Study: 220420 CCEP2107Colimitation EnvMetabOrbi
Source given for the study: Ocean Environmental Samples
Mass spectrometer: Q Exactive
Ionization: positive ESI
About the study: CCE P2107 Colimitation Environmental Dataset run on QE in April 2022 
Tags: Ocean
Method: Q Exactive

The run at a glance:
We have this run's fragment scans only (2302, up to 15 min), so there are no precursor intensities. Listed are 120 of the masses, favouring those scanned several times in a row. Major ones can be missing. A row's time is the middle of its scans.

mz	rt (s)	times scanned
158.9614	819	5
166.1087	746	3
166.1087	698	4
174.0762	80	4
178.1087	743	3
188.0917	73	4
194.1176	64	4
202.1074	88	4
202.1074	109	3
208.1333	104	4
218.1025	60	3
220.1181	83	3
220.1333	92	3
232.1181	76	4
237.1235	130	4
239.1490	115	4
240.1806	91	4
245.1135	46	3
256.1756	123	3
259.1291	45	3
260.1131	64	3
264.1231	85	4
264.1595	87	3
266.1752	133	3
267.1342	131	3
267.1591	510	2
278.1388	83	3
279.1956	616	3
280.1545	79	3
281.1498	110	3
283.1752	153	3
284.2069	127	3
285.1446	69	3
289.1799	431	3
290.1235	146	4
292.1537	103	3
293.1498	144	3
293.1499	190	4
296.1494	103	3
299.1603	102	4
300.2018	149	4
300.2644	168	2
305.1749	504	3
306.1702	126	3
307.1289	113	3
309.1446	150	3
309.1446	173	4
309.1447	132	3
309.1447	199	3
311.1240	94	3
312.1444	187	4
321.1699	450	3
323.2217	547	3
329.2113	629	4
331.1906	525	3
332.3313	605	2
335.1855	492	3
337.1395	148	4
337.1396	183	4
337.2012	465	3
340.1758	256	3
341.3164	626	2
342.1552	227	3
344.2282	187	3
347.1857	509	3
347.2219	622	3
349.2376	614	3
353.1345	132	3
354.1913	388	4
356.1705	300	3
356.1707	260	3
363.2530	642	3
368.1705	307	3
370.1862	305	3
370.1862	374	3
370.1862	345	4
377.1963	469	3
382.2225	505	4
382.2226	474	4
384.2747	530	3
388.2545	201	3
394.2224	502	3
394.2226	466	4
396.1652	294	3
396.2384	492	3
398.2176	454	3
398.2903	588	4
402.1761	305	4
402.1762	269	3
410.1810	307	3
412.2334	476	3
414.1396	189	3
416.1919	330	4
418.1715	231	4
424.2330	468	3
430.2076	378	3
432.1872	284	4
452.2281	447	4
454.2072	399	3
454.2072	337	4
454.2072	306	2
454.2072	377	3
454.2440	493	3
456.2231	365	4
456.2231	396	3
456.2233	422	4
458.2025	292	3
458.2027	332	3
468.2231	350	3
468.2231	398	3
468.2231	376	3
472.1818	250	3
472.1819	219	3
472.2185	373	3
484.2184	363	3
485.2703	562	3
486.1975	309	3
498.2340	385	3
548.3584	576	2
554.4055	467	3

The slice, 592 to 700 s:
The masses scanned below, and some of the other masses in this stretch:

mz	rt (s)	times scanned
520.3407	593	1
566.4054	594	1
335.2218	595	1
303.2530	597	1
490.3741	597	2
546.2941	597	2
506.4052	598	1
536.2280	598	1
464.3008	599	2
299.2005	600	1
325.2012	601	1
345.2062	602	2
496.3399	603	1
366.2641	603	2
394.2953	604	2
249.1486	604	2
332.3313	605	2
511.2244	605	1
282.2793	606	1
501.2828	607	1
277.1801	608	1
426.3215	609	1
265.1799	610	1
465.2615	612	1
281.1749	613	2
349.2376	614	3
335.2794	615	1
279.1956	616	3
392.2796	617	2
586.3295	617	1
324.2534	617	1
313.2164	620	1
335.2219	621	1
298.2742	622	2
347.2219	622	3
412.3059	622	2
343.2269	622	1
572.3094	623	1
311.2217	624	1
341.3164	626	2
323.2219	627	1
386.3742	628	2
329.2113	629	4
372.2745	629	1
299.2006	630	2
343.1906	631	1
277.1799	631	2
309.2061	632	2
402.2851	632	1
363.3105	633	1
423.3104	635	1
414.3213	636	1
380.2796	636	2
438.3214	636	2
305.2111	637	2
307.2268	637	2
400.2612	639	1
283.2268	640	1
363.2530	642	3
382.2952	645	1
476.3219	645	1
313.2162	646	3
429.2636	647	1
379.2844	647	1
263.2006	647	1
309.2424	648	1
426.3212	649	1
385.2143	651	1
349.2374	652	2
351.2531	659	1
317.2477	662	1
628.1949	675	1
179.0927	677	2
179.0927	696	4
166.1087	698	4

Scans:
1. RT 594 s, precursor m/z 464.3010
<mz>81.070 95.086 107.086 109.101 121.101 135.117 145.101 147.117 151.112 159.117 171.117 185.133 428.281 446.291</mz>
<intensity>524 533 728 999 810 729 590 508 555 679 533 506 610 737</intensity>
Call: Ion formula C26H42NO6+; adduct and structure open. Confidence 1.00.
Peak assignments:
- 81.070 C6H9+
- 95.086 C7H11+
- 107.086 C8H11+
- 109.101 C8H13+
- 121.101 C9H13+
- 135.117 C10H15+
- 145.101 C11H13+
- 147.117 C11H15+
- 151.112 C10H15O+
- 159.117 C12H15+
- 171.117 C13H15+
- 185.133 C14H17+
- 428.281 C26H38NO4+ (loss of 2 H2O)
- 446.291 C26H40NO5+ (loss of H2O)

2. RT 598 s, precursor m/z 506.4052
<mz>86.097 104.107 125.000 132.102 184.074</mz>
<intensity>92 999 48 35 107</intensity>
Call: By mass alone: 104.107 C5H14NO+, 86.097 C5H12N+. Often a marker: 104.107 (choline); isomers are possible. Tentative formulas, best first: C27H56NO7+, score 0.88. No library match.

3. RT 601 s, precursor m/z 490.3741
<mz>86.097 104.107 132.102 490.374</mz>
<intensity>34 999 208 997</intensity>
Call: Ion formula C26H52NO7+; adduct and structure open. Confidence 0.99.
Peak assignments:
- 104.107 C5H14NO+
- 132.102 C6H14NO2+
- 490.374 precursor

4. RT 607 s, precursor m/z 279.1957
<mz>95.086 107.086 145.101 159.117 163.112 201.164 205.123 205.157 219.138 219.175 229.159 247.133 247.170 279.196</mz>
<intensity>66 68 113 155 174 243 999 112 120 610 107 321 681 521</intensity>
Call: Ion formula C17H27O3+; adduct and structure open. Confidence 1.00.
Peak assignments:
- 95.086 C7H11+
- 107.086 C8H11+
- 145.101 C11H13+
- 159.117 C12H15+
- 163.112 C11H15O+
- 201.164 C15H21+ (loss of C2H6O3)
- 205.123 C13H17O2+ (loss of C4H10O)
- 219.138 C14H19O2+ (loss of C3H8O)
- 219.175 C15H23O+ (loss of C2H4O2)
- 229.159 C16H21O+
- 247.170 C16H23O2+ (loss of CH4O)
- 279.196 precursor

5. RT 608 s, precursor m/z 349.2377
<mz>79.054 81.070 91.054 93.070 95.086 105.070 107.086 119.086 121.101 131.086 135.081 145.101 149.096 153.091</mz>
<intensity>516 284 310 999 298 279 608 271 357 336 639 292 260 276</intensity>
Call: Likely formula C21H32O4 ([M+H]+, ion C21H33O4+). Confidence 0.78.
Peak assignments:
- 79.054 C6H7+
- 81.070 C6H9+
- 91.054 C7H7+
- 93.070 C7H9+
- 95.086 C7H11+
- 105.070 C8H9+
- 107.086 C8H11+
- 119.086 C9H11+
- 121.101 C9H13+
- 131.086 C10H11+
- 135.081 C9H11O+
- 145.101 C11H13+
- 149.096 C10H13O+
- 153.091 C9H13O2+

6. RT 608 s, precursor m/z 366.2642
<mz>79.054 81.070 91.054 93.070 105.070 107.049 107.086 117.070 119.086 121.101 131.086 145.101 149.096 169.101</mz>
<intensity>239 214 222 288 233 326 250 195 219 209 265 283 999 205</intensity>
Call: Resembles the [M+NH4]+ spectrum of a known compound (CC1CCC2(C)C(CC(O)C(O)C23CO3)C1(C)CCc1ccoc1, m/z 352.2482); the precursor differs by +CH2. Formula C21H32O4, [M+NH4]+. The scaffold is a hypothesis.
Peak assignments:
- 79.054 C6H7+
- 91.054 C7H7+
- 93.070 C7H9+
- 105.070 C8H9+
- 107.049 C7H7O+
- 107.086 C8H11+
- 117.070 C9H9+
- 119.086 C9H11+
- 121.101 C9H13+
- 131.086 C10H11+
- 145.101 C11H13+
- 149.096 C10H13O+
- 169.101 C13H13+

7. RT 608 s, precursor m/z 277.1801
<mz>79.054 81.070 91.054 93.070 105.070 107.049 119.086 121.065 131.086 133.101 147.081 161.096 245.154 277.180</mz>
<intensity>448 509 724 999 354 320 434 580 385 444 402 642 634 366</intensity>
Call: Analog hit: 12,15-dihydroxy-7-methyl-8-oxabicyclo[11.3.0]hexadeca-2,10-dien-9-one | CC1CCCC=CC2CC(O)CC2C(O)C=CC(=O)O1 | [M+H-H2O]+ | delta +14.0157 | +CH2. That gives C17H25O3+. Treat the relationship as a lead only.
Peak assignments:
- 79.054 C6H7+
- 81.070 C6H9+
- 91.054 C7H7+
- 93.070 C7H9+
- 105.070 C8H9+
- 107.049 C7H7O+
- 119.086 C9H11+
- 121.065 C8H9O+
- 131.086 C10H11+
- 133.101 C10H13+
- 147.081 C10H11O+
- 161.096 C11H13O+
- 245.154 C16H21O2+ (loss of CH4O)
- 277.180 precursor

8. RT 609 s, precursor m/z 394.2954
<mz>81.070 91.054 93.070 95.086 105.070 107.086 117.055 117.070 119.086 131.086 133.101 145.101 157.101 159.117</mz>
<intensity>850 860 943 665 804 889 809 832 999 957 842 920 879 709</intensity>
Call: Level 3: related to the [M+NH4]+ ion of 7-hydroxy-1,4a-dimethyl-9-oxo-7-propan-2-yl-2,3,4,4b,5,6,10,10a-octahydrophenanthrene-1-carboxylic acid, CC(C)C1(O)C=C2C(=O)CC3C(C)(C(=O)O)CCCC3(C)C2CC1, with +C3H6 (+42.0470 Da). Likely C23H36O4, observed as [M+NH4]+. The formula is firmer than the structure.
Peak assignments:
- 81.070 C6H9+
- 91.054 C7H7+
- 93.070 C7H9+
- 95.086 C7H11+
- 105.070 C8H9+
- 107.086 C8H11+
- 117.070 C9H9+
- 119.086 C9H11+
- 131.086 C10H11+
- 133.101 C10H13+
- 145.101 C11H13+
- 157.101 C12H13+
- 159.117 C12H15+

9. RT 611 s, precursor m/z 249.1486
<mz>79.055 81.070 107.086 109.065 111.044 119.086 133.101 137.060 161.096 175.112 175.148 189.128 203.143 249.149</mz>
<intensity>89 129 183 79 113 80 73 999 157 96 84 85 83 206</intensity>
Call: Ion formula C15H21O3+; adduct and structure open. Confidence 1.00.
Peak assignments:
- 79.055 C6H7+
- 81.070 C6H9+
- 107.086 C8H11+
- 109.065 C7H9O+
- 111.044 C6H7O2+
- 119.086 C9H11+
- 133.101 C10H13+
- 137.060 C8H9O2+
- 161.096 C11H13O+ (loss of C4H8O2)
- 175.112 C12H15O+ (loss of C3H6O2)
- 175.148 C13H19+ (loss of C2H2O3)
- 189.128 C13H17O+ (loss of C2H4O2)
- 203.143 C14H19O+ (loss of CH2O2)
- 249.149 precursor

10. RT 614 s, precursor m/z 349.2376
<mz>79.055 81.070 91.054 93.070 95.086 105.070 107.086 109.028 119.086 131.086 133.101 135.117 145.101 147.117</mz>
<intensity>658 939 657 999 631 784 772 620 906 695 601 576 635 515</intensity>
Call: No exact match. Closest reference: Corticosterone, CC12CCC(=O)C=C1CCC1C2C(O)CC2(C)C(C(=O)CO)CCC12 ([M+H]+ 347.2217), shifted by +2.0157 (+H2). Formula C21H32O4, [M+H]+. The formula is firmer than the structure.
Peak assignments:
- 79.055 C6H7+
- 81.070 C6H9+
- 91.054 C7H7+
- 93.070 C7H9+
- 95.086 C7H11+
- 105.070 C8H9+
- 107.086 C8H11+
- 119.086 C9H11+
- 131.086 C10H11+
- 133.101 C10H13+
- 135.117 C10H15+
- 145.101 C11H13+
- 147.117 C11H15+

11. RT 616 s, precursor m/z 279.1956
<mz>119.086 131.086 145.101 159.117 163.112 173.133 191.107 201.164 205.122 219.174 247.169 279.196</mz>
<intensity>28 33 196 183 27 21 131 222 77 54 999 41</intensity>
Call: Ion formula C17H27O3+; adduct and structure open. Confidence 1.00.
Peak assignments:
- 145.101 C11H13+
- 159.117 C12H15+
- 191.107 C12H15O2+ (loss of C5H12O)
- 201.164 C15H21+ (loss of C2H6O3)
- 205.122 C13H17O2+ (loss of C4H10O)
- 219.174 C15H23O+ (loss of C2H4O2)
- 247.169 C16H23O2+ (loss of CH4O)
- 279.196 precursor

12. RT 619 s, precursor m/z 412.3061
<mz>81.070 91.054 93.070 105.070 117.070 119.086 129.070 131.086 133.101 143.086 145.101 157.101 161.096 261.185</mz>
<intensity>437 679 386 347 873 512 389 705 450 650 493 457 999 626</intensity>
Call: Likely formula C23H38O5 ([M+NH4]+, ion C23H42NO5+). Confidence 0.92.
Peak assignments:
- 81.070 C6H9+
- 91.054 C7H7+
- 93.070 C7H9+
- 105.070 C8H9+
- 117.070 C9H9+
- 119.086 C9H11+
- 129.070 C10H9+
- 131.086 C10H11+
- 133.101 C10H13+
- 143.086 C11H11+
- 145.101 C11H13+
- 157.101 C12H13+
- 161.096 C11H13O+

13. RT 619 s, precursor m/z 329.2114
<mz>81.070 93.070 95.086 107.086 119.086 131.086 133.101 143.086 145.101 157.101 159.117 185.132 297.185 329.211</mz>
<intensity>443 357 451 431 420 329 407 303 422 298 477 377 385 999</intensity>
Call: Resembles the [M+H-H2O]+ spectrum of FA 20:5;O (m/z 301.2162); the precursor differs by +CO. Ion formula C21H29O3+. The formula is firmer than the structure.
Peak assignments:
- 81.070 C6H9+
- 93.070 C7H9+
- 95.086 C7H11+
- 107.086 C8H11+
- 119.086 C9H11+
- 131.086 C10H11+
- 133.101 C10H13+
- 143.086 C11H11+
- 145.101 C11H13+
- 157.101 C12H13+
- 159.117 C12H15+
- 185.132 C14H17+
- 329.211 precursor

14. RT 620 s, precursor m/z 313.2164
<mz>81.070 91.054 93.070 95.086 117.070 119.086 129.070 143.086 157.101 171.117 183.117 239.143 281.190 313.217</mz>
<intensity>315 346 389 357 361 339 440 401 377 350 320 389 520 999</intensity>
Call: Ion formula C21H29O2+; adduct and structure open. Confidence 1.00.
Peak assignments:
- 81.070 C6H9+
- 91.054 C7H7+
- 93.070 C7H9+
- 95.086 C7H11+
- 117.070 C9H9+
- 119.086 C9H11+
- 129.070 C10H9+
- 143.086 C11H11+
- 157.101 C12H13+
- 171.117 C13H15+
- 183.117 C14H15+
- 239.143 C17H19O+ (loss of C4H10O)
- 281.190 C20H25O+ (loss of CH4O)
- 313.217 precursor

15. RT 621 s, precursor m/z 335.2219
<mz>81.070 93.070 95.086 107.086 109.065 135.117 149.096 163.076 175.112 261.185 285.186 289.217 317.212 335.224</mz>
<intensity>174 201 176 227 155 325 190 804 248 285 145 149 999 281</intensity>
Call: Ion formula C20H31O4+; adduct and structure open. Confidence 1.00.
Peak assignments:
- 81.070 C6H9+
- 93.070 C7H9+
- 95.086 C7H11+
- 107.086 C8H11+
- 109.065 C7H9O+
- 135.117 C10H15+
- 149.096 C10H13O+
- 163.076 C10H11O2+
- 175.112 C12H15O+
- 261.185 C17H25O2+ (loss of C3H6O2)
- 285.186 C19H25O2+
- 289.217 C19H29O2+ (loss of CH2O2)
- 317.212 C20H29O3+ (loss of H2O)
- 335.224 precursor

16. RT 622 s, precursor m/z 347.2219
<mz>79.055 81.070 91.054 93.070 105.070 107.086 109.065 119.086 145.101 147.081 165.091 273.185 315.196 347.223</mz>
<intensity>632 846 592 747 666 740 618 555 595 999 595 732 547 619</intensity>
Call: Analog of 5-[2-(furan-3-yl)ethyl]-8a-(hydroxymethyl)-5,6-dimethyl-3,4,4a,6,7,8-hexahydronaphthalene-1-carboxylic acid (CC1CCC2(CO)C(C(=O)O)=CCCC2C1(C)CCc1ccoc1); mass difference +14.0157, +CH2. Formula C21H30O4, [M+H]+. The link is tentative.
Peak assignments:
- 79.055 C6H7+
- 81.070 C6H9+
- 91.054 C7H7+
- 93.070 C7H9+
- 105.070 C8H9+
- 107.086 C8H11+
- 109.065 C7H9O+
- 119.086 C9H11+
- 145.101 C11H13+
- 147.081 C10H11O+
- 165.091 C10H13O2+
- 315.196 C20H27O3+ (loss of CH4O)
- 347.223 precursor

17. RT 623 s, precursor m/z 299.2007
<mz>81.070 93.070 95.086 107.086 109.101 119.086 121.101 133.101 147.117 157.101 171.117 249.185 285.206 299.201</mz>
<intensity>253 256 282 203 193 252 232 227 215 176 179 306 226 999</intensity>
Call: Ion formula C20H27O2+; adduct and structure open. Confidence 1.00.
Peak assignments:
- 81.070 C6H9+
- 93.070 C7H9+
- 95.086 C7H11+
- 107.086 C8H11+
- 109.101 C8H13+
- 119.086 C9H11+
- 121.101 C9H13+
- 133.101 C10H13+
- 147.117 C11H15+
- 157.101 C12H13+
- 171.117 C13H15+
- 249.185 C16H25O2+ (loss of C4H2)
- 299.201 precursor

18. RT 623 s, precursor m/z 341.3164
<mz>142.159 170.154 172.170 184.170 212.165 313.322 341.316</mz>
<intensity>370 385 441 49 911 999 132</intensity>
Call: Ion formula C20H41N2O2+; adduct and structure open. Confidence 1.00.
Peak assignments:
- 142.159 C9H20N+
- 170.154 C10H20NO+
- 172.170 C10H22NO+
- 184.170 C11H22NO+
- 212.165 C12H22NO2+
- 313.322 C19H41N2O+ (loss of CO)
- 341.316 precursor

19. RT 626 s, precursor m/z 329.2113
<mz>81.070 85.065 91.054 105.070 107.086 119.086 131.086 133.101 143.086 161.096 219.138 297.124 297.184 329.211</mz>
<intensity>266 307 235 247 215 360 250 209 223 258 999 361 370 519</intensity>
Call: Ion formula C21H29O3+; adduct and structure open. Confidence 1.00.
Peak assignments:
- 81.070 C6H9+
- 85.065 C5H9O+
- 91.054 C7H7+
- 105.070 C8H9+
- 107.086 C8H11+
- 119.086 C9H11+
- 131.086 C10H11+
- 133.101 C10H13+
- 143.086 C11H11+
- 161.096 C11H13O+
- 219.138 C14H19O2+
- 329.211 precursor

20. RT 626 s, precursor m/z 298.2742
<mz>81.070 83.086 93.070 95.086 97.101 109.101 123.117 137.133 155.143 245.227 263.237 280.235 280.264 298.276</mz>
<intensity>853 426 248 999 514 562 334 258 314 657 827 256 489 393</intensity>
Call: Ion formula C18H36NO2+; adduct and structure open. Confidence 1.00.
Peak assignments:
- 81.070 C6H9+
- 83.086 C6H11+
- 93.070 C7H9+
- 95.086 C7H11+
- 97.101 C7H13+
- 109.101 C8H13+
- 123.117 C9H15+
- 137.133 C10H17+
- 155.143 C10H19O+
- 245.227 C18H29+ (loss of 2 H2O + NH3)
- 263.237 C18H31O+ (loss of H2O + NH3)
- 280.264 C18H34NO+ (loss of H2O)
- 298.276 precursor

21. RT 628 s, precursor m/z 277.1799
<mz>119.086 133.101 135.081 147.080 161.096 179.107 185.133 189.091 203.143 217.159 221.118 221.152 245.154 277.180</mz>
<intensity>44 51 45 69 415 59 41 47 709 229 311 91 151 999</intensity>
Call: Ion formula C17H25O3+; adduct and structure open. Confidence 1.00.
Peak assignments:
- 119.086 C9H11+
- 133.101 C10H13+
- 135.081 C9H11O+
- 147.080 C10H11O+
- 161.096 C11H13O+
- 179.107 C11H15O2+ (loss of C6H10O)
- 185.133 C14H17+ (loss of C3H8O3)
- 189.091 C12H13O2+ (loss of C5H12O)
- 203.143 C14H19O+ (loss of C3H6O2)
- 217.159 C15H21O+ (loss of C2H4O2)
- 221.118 C13H17O3+ (loss of C4H8)
- 245.154 C16H21O2+ (loss of CH4O)
- 277.180 precursor

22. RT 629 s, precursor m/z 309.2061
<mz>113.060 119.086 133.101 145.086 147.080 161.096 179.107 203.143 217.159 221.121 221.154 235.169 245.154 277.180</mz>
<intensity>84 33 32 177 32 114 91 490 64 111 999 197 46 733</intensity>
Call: Ion formula C18H29O4+; adduct and structure open. Confidence 0.98.
Peak assignments:
- 113.060 C6H9O2+
- 145.086 C7H13O3+
- 161.096 C11H13O+
- 179.107 C11H15O2+
- 203.143 C14H19O+
- 217.159 C15H21O+ (loss of C3H8O3)
- 221.154 C14H21O2+ (loss of C4H8O2)
- 235.169 C15H23O2+ (loss of C3H6O2)
- 245.154 C16H21O2+
- 277.180 C17H25O3+ (loss of CH4O)

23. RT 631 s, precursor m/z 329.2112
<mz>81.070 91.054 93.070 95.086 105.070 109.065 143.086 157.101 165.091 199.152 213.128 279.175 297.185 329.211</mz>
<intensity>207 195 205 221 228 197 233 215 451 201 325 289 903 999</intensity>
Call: Ion formula C21H29O3+; adduct and structure open. Confidence 1.00.
Peak assignments:
- 81.070 C6H9+
- 91.054 C7H7+
- 93.070 C7H9+
- 95.086 C7H11+
- 105.070 C8H9+
- 109.065 C7H9O+
- 143.086 C11H11+
- 157.101 C12H13+
- 165.091 C10H13O2+
- 213.128 C15H17O+
- 279.175 C20H23O+
- 297.185 C20H25O2+ (loss of CH4O)
- 329.211 precursor

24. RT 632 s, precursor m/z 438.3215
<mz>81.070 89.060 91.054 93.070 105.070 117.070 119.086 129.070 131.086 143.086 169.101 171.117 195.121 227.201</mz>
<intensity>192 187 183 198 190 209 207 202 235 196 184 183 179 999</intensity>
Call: Ion formula C25H44NO5+; adduct and structure open. Confidence 0.99.
Peak assignments:
- 81.070 C6H9+
- 91.054 C7H7+
- 93.070 C7H9+
- 105.070 C8H9+
- 117.070 C9H9+
- 119.086 C9H11+
- 129.070 C10H9+
- 131.086 C10H11+
- 143.086 C11H11+
- 169.101 C13H13+
- 171.117 C13H15+
- 227.201 C14H27O2+

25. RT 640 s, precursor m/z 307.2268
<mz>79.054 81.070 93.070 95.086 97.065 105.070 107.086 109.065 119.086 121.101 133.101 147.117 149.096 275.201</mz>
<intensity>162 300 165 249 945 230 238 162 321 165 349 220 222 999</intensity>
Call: Ion formula C19H31O3+; adduct and structure open. Confidence 1.00.
Peak assignments:
- 79.054 C6H7+
- 81.070 C6H9+
- 93.070 C7H9+
- 95.086 C7H11+
- 97.065 C6H9O+
- 105.070 C8H9+
- 107.086 C8H11+
- 109.065 C7H9O+
- 119.086 C9H11+
- 121.101 C9H13+
- 133.101 C10H13+
- 147.117 C11H15+
- 149.096 C10H13O+
- 275.201 C18H27O2+ (loss of CH4O)

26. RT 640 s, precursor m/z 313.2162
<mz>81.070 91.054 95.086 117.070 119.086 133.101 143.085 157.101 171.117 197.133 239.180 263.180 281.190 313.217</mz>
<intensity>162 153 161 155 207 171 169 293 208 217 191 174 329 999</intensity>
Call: Ion formula C21H29O2+; adduct and structure open. Confidence 1.00.
Peak assignments:
- 81.070 C6H9+
- 91.054 C7H7+
- 95.086 C7H11+
- 117.070 C9H9+
- 119.086 C9H11+
- 133.101 C10H13+
- 143.085 C11H11+
- 157.101 C12H13+
- 171.117 C13H15+
- 197.133 C15H17+
- 239.180 C18H23+ (loss of C3H6O2)
- 263.180 C20H23+
- 281.190 C20H25O+ (loss of CH4O)
- 313.217 precursor

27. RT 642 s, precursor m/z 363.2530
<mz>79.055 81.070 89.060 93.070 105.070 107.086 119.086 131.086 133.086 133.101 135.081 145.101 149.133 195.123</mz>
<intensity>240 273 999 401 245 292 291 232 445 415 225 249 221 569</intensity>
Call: Likely formula C22H34O4 ([M+H]+, ion C22H35O4+). Confidence 0.94.
Peak assignments:
- 79.055 C6H7+
- 81.070 C6H9+
- 93.070 C7H9+
- 105.070 C8H9+
- 107.086 C8H11+
- 119.086 C9H11+
- 131.086 C10H11+
- 133.101 C10H13+
- 135.081 C9H11O+
- 145.101 C11H13+
- 149.133 C11H17+

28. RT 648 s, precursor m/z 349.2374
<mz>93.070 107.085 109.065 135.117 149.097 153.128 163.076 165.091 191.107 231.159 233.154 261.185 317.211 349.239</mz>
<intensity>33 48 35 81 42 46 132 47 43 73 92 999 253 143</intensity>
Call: Ion formula C21H33O4+; adduct and structure open. Confidence 1.00.
Peak assignments:
- 107.085 C8H11+
- 135.117 C10H15+
- 149.097 C10H13O+
- 153.128 C10H17O+
- 163.076 C10H11O2+
- 165.091 C10H13O2+
- 191.107 C12H15O2+
- 231.159 C12H23O4+
- 233.154 C15H21O2+
- 261.185 C17H25O2+ (loss of C4H8O2)
- 317.211 C20H29O3+ (loss of CH4O)
- 349.239 precursor

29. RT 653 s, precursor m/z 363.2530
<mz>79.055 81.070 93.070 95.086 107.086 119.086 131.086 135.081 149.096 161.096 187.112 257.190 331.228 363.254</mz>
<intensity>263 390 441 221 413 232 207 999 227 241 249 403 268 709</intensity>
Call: Ion formula C22H35O4+; adduct and structure open. Confidence 1.00.
Peak assignments:
- 79.055 C6H7+
- 81.070 C6H9+
- 93.070 C7H9+
- 95.086 C7H11+
- 107.086 C8H11+
- 119.086 C9H11+
- 131.086 C10H11+
- 135.081 C9H11O+
- 149.096 C10H13O+
- 161.096 C11H13O+
- 187.112 C13H15O+
- 257.190 C18H25O+
- 331.228 C21H31O3+ (loss of CH4O)
- 363.254 precursor

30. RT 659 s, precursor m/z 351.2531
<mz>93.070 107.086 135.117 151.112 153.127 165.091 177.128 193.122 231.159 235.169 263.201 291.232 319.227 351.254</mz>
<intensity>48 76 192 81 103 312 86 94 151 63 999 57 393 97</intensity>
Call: Likely formula C21H34O4 ([M+H]+, ion C21H35O4+). Confidence 0.90.
Peak assignments:
- 93.070 C7H9+
- 107.086 C8H11+
- 135.117 C10H15+
- 151.112 C10H15O+
- 153.127 C10H17O+
- 165.091 C10H13O2+
- 177.128 C12H17O+
- 193.122 C12H17O2+
- 231.159 C12H23O4+
- 235.169 C15H23O2+
- 263.201 C17H27O2+ (loss of C4H8O2)
- 291.232 C19H31O2+ (loss of C2H4O2)
- 319.227 C20H31O3+ (loss of CH4O)
- 351.254 precursor

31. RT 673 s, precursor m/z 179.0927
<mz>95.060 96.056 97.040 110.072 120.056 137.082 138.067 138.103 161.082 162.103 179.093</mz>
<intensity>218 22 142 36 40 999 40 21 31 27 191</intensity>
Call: Ion formula C8H11N4O+; adduct and structure open. Confidence 0.96.
Peak assignments:
- 95.060 C5H7N2+ (loss of C3H4N2O)
- 97.040 C4H5N2O+ (loss of C4H6N2)
- 137.082 C6H9N4+ (loss of C2H2O)
- 179.093 precursor

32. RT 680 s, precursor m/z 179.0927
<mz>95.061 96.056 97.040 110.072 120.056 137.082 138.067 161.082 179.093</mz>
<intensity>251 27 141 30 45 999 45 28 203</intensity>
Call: Ion formula C8H11N4O+; adduct and structure open. Confidence 1.00.
Peak assignments:
- 95.061 C5H7N2+ (loss of C3H4N2O)
- 97.040 C4H5N2O+ (loss of C4H6N2)
- 120.056 C6H6N3+ (loss of C2H5NO)
- 137.082 C6H9N4+ (loss of C2H2O)
- 138.067 C6H8N3O+ (loss of C2H3N)
- 179.093 precursor

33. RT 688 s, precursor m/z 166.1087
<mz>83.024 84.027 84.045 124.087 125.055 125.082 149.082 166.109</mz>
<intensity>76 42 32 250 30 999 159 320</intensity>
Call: Ion formula C7H12N5+; adduct and structure open. Confidence 1.00.
Peak assignments:
- 124.087 C6H10N3+ (loss of CH2N2)
- 125.082 C5H9N4+ (loss of C2H3N)
- 149.082 C7H9N4+ (loss of NH3)
- 166.109 precursor

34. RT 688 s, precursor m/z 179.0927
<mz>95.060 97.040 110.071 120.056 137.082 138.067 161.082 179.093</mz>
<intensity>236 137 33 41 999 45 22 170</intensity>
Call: Ion formula C8H11N4O+; adduct and structure open. Confidence 0.96.
Peak assignments:
- 95.060 C5H7N2+ (loss of C3H4N2O)
- 97.040 C4H5N2O+ (loss of C4H6N2)
- 120.056 C6H6N3+ (loss of C2H5NO)
- 137.082 C6H9N4+ (loss of C2H2O)
- 138.067 C6H8N3O+ (loss of C2H3N)
- 179.093 precursor

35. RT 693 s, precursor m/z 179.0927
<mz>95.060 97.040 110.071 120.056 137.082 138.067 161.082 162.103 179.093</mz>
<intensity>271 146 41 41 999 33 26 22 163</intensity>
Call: Ion formula C8H11N4O+; adduct and structure open. Confidence 1.00.
Peak assignments:
- 95.060 C5H7N2+ (loss of C3H4N2O)
- 97.040 C4H5N2O+ (loss of C4H6N2)
- 110.071 C5H8N3+ (loss of C3H3NO)
- 120.056 C6H6N3+ (loss of C2H5NO)
- 137.082 C6H9N4+ (loss of C2H2O)
- 179.093 precursor

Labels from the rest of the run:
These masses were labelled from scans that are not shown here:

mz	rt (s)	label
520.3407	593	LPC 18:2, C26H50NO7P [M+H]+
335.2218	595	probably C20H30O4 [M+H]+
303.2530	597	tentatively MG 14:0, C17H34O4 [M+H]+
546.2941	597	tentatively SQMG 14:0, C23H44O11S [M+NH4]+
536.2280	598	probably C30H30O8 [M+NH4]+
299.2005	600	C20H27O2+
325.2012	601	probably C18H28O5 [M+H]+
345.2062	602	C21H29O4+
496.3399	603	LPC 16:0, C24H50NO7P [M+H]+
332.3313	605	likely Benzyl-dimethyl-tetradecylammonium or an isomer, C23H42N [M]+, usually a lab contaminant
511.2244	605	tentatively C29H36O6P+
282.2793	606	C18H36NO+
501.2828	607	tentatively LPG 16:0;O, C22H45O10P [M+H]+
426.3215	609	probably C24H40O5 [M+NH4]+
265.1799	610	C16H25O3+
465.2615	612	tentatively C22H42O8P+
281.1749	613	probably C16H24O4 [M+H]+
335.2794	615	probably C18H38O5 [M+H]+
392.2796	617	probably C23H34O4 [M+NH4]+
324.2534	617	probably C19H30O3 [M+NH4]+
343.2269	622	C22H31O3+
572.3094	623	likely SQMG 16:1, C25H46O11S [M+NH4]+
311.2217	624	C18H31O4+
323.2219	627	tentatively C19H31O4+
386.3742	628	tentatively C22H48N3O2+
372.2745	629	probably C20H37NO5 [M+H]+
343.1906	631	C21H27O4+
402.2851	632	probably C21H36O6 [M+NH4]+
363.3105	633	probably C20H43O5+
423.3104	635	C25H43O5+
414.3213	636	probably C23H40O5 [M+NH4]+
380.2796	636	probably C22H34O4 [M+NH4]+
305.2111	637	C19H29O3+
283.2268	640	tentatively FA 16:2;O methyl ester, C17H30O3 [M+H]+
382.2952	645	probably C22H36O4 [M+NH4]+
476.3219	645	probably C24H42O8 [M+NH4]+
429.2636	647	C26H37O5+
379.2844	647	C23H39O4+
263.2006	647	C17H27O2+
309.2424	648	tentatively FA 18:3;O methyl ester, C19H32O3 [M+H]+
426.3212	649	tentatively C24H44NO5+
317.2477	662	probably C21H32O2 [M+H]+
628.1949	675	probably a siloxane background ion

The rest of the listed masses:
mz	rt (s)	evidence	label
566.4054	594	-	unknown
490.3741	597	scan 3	C26H52NO7+
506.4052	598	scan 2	unknown
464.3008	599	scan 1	C26H42NO6+
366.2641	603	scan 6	probably C21H32O4 [M+NH4]+
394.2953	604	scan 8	probably C23H36O4 [M+NH4]+
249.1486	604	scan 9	C15H21O3+
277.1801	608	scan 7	C17H25O3+
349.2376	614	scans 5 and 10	probably C21H32O4 [M+H]+
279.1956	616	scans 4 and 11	C17H27O3+
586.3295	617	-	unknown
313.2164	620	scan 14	C21H29O2+
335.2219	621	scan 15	C20H31O4+
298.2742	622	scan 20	C18H36NO2+
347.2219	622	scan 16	probably C21H30O4 [M+H]+
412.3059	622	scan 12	probably C23H38O5 [M+NH4]+
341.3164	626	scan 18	C20H41N2O2+
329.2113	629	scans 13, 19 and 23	C21H29O3+
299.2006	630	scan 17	C20H27O2+
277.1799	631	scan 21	C17H25O3+
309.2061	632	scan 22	C18H29O4+
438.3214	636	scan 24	C25H44NO5+
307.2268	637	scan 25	C19H31O3+
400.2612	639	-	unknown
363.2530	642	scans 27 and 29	probably C22H34O4 [M+H]+
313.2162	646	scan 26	C21H29O2+
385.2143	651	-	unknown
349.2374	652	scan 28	C21H33O4+
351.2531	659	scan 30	probably C21H34O4 [M+H]+
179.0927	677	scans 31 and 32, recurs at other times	C8H11N4O+ (perhaps background, or a peak's tail)
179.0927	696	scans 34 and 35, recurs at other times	C8H11N4O+ (perhaps background, or a peak's tail)
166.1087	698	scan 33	C7H12N5+